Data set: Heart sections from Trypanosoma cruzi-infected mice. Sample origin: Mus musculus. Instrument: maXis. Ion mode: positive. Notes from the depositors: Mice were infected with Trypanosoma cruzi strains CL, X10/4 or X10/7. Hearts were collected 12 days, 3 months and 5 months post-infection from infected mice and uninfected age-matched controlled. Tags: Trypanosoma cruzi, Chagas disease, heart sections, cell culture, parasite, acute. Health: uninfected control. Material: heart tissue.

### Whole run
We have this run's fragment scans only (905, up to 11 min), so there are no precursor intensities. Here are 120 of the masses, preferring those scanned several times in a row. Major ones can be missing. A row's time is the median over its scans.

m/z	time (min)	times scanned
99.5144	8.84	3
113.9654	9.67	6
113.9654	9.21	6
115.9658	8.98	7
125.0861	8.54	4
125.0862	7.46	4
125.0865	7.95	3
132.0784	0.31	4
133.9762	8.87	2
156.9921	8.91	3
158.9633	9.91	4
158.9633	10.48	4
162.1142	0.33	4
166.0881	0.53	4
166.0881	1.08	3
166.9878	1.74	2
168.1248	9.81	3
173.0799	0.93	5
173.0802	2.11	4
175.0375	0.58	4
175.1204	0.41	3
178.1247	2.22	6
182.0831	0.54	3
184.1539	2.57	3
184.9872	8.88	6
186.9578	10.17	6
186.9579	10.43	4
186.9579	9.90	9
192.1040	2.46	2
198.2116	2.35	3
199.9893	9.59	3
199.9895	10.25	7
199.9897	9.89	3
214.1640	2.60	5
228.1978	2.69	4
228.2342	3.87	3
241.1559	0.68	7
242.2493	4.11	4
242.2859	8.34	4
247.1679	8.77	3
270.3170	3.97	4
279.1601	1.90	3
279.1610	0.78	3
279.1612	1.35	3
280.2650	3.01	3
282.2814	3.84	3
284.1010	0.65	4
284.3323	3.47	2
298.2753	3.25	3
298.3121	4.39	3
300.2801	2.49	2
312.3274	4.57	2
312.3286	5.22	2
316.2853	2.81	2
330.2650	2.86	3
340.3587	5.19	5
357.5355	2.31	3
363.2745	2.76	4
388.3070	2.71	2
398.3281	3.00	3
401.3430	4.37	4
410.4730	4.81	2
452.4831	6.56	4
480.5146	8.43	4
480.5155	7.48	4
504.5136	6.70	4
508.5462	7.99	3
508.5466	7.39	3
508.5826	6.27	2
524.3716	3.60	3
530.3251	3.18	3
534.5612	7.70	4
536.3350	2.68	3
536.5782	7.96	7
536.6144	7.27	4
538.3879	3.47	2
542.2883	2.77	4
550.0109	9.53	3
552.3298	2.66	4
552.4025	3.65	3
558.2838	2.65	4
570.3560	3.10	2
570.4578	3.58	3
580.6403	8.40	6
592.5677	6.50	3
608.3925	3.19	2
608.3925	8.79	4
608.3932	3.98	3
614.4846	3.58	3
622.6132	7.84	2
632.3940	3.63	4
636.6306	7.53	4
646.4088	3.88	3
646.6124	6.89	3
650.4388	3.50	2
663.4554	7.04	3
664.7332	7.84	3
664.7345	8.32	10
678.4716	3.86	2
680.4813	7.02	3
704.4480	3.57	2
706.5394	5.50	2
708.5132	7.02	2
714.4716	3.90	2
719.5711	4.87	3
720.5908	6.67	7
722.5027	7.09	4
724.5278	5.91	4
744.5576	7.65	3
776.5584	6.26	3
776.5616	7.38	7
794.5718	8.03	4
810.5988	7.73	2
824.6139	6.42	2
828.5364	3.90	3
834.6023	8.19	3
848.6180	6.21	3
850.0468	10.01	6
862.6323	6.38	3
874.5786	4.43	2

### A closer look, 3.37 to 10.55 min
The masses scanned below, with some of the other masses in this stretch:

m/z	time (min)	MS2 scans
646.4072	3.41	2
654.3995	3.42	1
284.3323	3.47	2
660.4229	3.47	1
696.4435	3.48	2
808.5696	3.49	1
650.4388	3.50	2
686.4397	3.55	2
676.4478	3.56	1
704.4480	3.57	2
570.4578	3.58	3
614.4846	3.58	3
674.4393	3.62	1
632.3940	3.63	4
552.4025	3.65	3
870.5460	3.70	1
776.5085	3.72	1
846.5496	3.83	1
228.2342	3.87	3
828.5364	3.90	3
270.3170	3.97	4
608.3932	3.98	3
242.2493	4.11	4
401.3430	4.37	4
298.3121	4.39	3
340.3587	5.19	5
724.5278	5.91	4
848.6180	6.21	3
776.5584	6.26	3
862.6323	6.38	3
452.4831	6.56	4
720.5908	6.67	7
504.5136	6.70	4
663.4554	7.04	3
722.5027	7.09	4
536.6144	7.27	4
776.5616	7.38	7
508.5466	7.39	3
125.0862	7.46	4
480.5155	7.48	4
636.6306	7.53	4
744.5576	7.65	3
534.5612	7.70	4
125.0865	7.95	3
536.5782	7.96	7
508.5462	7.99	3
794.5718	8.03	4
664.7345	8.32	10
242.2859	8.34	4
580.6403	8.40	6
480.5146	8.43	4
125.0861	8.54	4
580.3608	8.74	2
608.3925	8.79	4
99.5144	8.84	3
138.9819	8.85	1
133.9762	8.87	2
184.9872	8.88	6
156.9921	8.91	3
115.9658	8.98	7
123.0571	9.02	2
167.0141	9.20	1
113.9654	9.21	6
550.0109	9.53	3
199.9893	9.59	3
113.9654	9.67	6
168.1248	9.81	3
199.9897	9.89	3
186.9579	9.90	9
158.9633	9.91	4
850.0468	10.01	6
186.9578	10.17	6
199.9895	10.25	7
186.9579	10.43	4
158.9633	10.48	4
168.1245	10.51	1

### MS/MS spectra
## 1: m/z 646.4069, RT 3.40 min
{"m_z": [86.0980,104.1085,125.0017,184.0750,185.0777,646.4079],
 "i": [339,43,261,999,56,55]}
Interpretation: Best ion formula, uncertain: C33H61NO9P+.
Peak assignments:
- 86.0980: C5H12N+
- 104.1085: C5H14NO+
- 184.0750: C5H15NO4P+
- 646.4079: precursor

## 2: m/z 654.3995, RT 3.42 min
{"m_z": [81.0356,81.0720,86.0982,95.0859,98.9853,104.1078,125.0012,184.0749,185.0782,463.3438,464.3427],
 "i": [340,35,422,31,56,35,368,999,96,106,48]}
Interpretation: Best ion formula, uncertain: C31H61NO11P+. Another ion of the same compound would help confirm this.
Peak assignments:
- 86.0982: C5H12N+
- 98.9853: H4O4P+
- 184.0749: C5H15NO4P+

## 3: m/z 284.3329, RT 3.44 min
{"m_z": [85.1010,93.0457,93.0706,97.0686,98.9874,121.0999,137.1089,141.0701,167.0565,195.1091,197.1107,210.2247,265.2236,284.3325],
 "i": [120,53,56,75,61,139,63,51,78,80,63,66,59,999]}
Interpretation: Unknown.

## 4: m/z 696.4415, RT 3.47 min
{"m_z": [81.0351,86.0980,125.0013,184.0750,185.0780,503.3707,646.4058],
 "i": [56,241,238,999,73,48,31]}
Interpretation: Small ions: 86.0980 C5H12N+, 81.0351 C5H5O+.

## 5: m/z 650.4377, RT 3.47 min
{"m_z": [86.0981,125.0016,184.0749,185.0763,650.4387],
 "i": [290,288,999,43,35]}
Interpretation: Probably PC 25:1;O, C33H65NO9P, as [M]+.
Peak assignments:
- 86.0981: C5H12N+
- 184.0749: C5H15NO4P+
- 650.4387: precursor

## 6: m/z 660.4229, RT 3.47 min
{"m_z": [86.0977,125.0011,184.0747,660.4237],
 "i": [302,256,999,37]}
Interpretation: Tentatively the lipid PC 26:2;O2 (C34H64NO10P, [M+H-H2O]+).
Peak assignments:
- 86.0977: C5H12N+
- 184.0747: C5H15NO4P+
- 660.4237: precursor

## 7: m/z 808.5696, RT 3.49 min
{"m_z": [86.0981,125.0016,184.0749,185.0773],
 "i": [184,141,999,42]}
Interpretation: Ion C42H83NO11P+, likely [M+H]+ of C42H82NO11P; structure open.
Peak assignments:
- 86.0981: C5H12N+
- 184.0749: C5H15NO4P+

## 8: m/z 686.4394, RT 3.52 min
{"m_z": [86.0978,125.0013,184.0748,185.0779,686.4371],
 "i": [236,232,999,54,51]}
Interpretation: Best ion formula, uncertain: C36H65NO9P+.
Peak assignments:
- 86.0978: C5H12N+
- 184.0748: C5H15NO4P+

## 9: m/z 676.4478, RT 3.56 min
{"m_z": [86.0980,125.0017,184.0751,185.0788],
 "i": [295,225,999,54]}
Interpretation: Best ion formula, uncertain: C35H65NO9P+. The selected precursor is its M+2 isotope peak.

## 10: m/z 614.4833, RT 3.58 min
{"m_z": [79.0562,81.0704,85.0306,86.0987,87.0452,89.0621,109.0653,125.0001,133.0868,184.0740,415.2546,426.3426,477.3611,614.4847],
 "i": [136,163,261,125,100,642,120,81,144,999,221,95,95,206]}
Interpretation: Small ions: 87.0452 C4H7O2+, 81.0704 C6H9+, 79.0562 C6H7+.

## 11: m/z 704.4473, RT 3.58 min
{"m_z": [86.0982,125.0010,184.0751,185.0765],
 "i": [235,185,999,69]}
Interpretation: Tentatively the lipid PC 28:3;O2 (C36H66NO10P, [M+H]+).
Peak assignments:
- 86.0982: C5H12N+
- 184.0751: C5H15NO4P+

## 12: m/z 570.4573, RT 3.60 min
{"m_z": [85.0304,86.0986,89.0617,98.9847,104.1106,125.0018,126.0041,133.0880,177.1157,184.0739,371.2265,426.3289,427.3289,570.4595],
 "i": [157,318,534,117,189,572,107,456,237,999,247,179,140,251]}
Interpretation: Small ions: 133.0880 C6H13O3+, 89.0617 C4H9O2+, 85.0304 C4H5O2+.

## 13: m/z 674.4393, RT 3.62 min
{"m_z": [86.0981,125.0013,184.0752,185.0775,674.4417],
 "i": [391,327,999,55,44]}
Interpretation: Best ion formula, uncertain: C35H65NO9P+.
Peak assignments:
- 86.0981: C5H12N+
- 184.0752: C5H15NO4P+
- 674.4417: precursor

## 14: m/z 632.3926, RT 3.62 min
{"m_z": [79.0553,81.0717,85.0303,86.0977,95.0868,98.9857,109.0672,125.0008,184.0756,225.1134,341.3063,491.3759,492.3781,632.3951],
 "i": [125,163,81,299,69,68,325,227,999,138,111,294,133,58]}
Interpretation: Best ion formula, uncertain: C32H59NO9P+.
Peak assignments:
- 79.0553: C6H7+
- 81.0717: C6H9+
- 85.0303: C4H5O2+
- 86.0977: C5H12N+
- 95.0868: C7H11+
- 98.9857: H4O4P+
- 184.0756: C5H15NO4P+
- 225.1134: C12H17O4+
- 491.3759: C30H51O5+ (loss of C2H8NO4P)
- 632.3951: precursor

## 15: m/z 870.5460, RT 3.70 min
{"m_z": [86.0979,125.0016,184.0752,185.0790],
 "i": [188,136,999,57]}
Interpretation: Best ion formula, uncertain: C46H81NO12P+.
Peak assignments:
- 86.0979: C5H12N+
- 184.0752: C5H15NO4P+
Possible structures (probability):
- CCCCCC(O)C=CC1C(=O)CC(O)C1CCCCCCC(=O)OC(COC(=O)CCCCCCCCc1oc(CCC)c(C)c1C)COP(=O)(O)OCC[N+](C)(C)C as [M+H]+ 0.15
- CCCCCC(O)C=CC1C(=O)CC(O)C1CCCCCCC(=O)OCC(COP(=O)(O)OCC[N+](C)(C)C)OC(=O)CCCCCCCCc1oc(CCC)c(C)c1C as [M+H]+ 0.08
- CCC=CCC(C=CC1C2CC(OO2)C1CC=CCCCC(=O)OC(COC(=O)CCCCCCCC=CCCCCCCCC)COP(=O)([O-])OCC[N+](C)(C)C)OO as [M+H]+ 0.03
- something else 0.74

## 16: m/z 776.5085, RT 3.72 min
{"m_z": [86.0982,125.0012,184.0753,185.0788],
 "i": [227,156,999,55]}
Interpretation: Best ion formula, uncertain: C40H75NO11P+.
Peak assignments:
- 86.0982: C5H12N+
- 184.0753: C5H15NO4P+
Possible structures for C40H74NO11P [M+H]+ (probability):
- CCCCCCCCCCCCCC(=O)OCC(COP(=O)([O-])OCC[N+](C)(C)C)OC(=O)CC=CCC1C(O)CC(O)C1C=CC(O)CCCCC 0.07
- CCCCCCCCCCCCCC(=O)OC(COC(=O)CC=CCC1C(O)CC(O)C1C=CC(O)CCCCC)COP(=O)([O-])OCC[N+](C)(C)C 0.05
- something else 0.88

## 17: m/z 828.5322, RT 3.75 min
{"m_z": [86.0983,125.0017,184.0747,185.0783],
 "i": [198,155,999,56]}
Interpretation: Best ion formula, uncertain: C44H79NO11P+.
Peak assignments:
- 86.0983: C5H12N+
- 184.0747: C5H15NO4P+

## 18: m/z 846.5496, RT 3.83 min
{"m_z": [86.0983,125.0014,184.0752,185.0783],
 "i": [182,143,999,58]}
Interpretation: Tentatively the lipid PC 36:4;O4 (C44H80NO12P, [M+H]+).
Peak assignments:
- 86.0983: C5H12N+
- 184.0752: C5H15NO4P+

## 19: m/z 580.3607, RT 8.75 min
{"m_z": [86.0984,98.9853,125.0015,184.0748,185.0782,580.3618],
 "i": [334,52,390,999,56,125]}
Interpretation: Ion C28H55NO9P+, likely [M+H]+ of C28H54NO9P; structure open.
Peak assignments:
- 86.0984: C5H12N+
- 98.9853: H4O4P+
- 184.0748: C5H15NO4P+
- 580.3618: precursor

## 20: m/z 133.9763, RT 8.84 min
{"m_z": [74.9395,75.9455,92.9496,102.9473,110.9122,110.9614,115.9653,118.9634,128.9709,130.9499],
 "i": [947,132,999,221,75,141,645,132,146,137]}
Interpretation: Likely inorganic or metal-containing ion.

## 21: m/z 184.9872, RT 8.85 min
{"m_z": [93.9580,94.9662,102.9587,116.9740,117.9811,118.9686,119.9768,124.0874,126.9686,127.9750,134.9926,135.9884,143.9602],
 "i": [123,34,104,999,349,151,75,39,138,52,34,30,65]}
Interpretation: Likely inorganic or metal-containing ion.

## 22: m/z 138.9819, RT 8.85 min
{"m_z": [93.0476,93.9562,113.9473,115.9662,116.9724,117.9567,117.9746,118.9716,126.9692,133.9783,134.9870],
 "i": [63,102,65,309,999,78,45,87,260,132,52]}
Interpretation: Likely inorganic or metal-containing ion.

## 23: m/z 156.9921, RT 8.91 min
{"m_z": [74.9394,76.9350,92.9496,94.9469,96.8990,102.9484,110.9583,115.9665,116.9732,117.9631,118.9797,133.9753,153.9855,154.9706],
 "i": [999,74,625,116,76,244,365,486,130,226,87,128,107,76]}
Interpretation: Likely inorganic or metal-containing ion.

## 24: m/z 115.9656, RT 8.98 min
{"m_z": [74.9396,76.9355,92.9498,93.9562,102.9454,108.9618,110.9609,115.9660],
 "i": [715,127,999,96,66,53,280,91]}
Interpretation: Likely inorganic or metal-containing ion.

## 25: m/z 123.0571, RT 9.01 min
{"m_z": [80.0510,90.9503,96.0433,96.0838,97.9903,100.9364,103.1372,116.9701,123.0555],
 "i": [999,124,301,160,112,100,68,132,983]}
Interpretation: Mass differences fit HNCO to 80.0510. Small ions: 80.0510 C5H6N+.

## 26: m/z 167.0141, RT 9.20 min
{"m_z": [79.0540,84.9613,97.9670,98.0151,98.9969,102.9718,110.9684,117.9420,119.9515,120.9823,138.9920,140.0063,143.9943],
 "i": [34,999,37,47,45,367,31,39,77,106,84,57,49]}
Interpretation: Likely inorganic or metal-containing ion.

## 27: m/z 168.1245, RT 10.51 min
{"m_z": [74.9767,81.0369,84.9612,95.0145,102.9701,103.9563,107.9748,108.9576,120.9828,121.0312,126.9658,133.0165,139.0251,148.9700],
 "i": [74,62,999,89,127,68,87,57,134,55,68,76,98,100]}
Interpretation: Likely inorganic or metal-containing ion. A better scan would help confirm this.

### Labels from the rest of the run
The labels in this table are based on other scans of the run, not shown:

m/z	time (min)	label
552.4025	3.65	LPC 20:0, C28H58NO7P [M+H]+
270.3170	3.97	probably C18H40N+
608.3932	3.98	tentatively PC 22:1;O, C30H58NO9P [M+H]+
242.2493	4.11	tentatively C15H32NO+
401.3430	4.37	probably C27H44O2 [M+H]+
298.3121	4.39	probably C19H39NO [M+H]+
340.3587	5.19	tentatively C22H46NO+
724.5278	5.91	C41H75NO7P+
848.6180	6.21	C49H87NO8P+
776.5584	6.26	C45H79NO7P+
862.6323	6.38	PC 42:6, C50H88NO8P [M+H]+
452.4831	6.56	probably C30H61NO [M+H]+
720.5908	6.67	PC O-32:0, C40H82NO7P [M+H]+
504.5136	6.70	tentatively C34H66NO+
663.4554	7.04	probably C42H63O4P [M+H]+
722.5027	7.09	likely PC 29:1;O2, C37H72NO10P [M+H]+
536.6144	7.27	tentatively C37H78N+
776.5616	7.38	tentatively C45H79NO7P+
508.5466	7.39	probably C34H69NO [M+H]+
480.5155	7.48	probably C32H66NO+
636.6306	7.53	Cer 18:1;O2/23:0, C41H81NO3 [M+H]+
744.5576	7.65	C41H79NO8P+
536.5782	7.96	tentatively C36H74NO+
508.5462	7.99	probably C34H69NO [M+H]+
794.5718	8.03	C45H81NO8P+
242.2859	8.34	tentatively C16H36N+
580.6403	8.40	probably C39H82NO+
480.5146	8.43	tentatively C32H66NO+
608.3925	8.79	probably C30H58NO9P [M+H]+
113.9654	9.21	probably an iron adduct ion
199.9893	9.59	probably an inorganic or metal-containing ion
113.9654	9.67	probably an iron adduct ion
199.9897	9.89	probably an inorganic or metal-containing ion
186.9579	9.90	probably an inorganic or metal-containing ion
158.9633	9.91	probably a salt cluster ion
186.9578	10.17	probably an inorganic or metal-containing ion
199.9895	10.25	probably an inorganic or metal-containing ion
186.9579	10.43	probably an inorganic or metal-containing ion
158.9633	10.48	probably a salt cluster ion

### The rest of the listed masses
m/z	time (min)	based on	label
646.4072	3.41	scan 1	tentatively C33H61NO9P+
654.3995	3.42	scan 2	tentatively C31H61NO11P+
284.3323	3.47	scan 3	unlabelled
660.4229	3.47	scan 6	tentatively PC 26:2;O2, C34H64NO10P [M+H-H2O]+
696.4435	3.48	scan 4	unlabelled
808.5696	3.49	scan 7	probably C42H82NO11P [M+H]+
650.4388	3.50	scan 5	likely PC 25:1;O, C33H65NO9P [M]+
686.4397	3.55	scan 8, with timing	probably [M+H-H2O]+ of the molecule that gives 704.4480 (tentatively PC 28:3;O2)
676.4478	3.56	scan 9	perhaps an isotope peak of C35H65NO9P+
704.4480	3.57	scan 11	tentatively PC 28:3;O2, C36H66NO10P [M+H]+
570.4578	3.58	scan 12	unlabelled
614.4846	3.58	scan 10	unlabelled
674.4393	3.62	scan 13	tentatively C35H65NO9P+
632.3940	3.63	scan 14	tentatively C32H59NO9P+
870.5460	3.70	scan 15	tentatively C46H81NO12P+
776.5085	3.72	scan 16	tentatively C40H75NO11P+
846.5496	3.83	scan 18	tentatively PC 36:4;O4, C44H80NO12P [M+H]+
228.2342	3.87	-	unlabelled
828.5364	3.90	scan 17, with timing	probably [M+H-H2O]+ of the molecule that gives 846.5496 (tentatively PC 36:4;O4)
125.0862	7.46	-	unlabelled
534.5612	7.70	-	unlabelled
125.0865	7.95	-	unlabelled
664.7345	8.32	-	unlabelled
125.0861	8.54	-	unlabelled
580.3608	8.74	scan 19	probably C28H54NO9P [M+H]+
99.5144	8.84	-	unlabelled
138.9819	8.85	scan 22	probably an inorganic or metal-containing ion
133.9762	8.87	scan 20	probably an inorganic or metal-containing ion
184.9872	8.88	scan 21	probably an inorganic or metal-containing ion
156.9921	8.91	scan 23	probably an inorganic or metal-containing ion
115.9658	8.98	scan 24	probably an inorganic or metal-containing ion
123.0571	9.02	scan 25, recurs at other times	unlabelled (perhaps background, or a peak's tail)
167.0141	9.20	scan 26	probably an inorganic or metal-containing ion
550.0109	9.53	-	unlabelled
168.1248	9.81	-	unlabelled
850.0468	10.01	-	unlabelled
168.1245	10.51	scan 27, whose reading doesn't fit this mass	unlabelled

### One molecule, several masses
- At 3.57 min, 2 masses probably come from one molecule, tentatively PC 28:3;O2 (C36H66NO10P): 704.4480 [M+H]+ and 686.4397 [M+H-H2O]+.
- At 3.83 min, 2 masses probably come from one molecule, tentatively PC 36:4;O4 (C44H80NO12P): 846.5496 [M+H]+ and 828.5364 [M+H-H2O]+.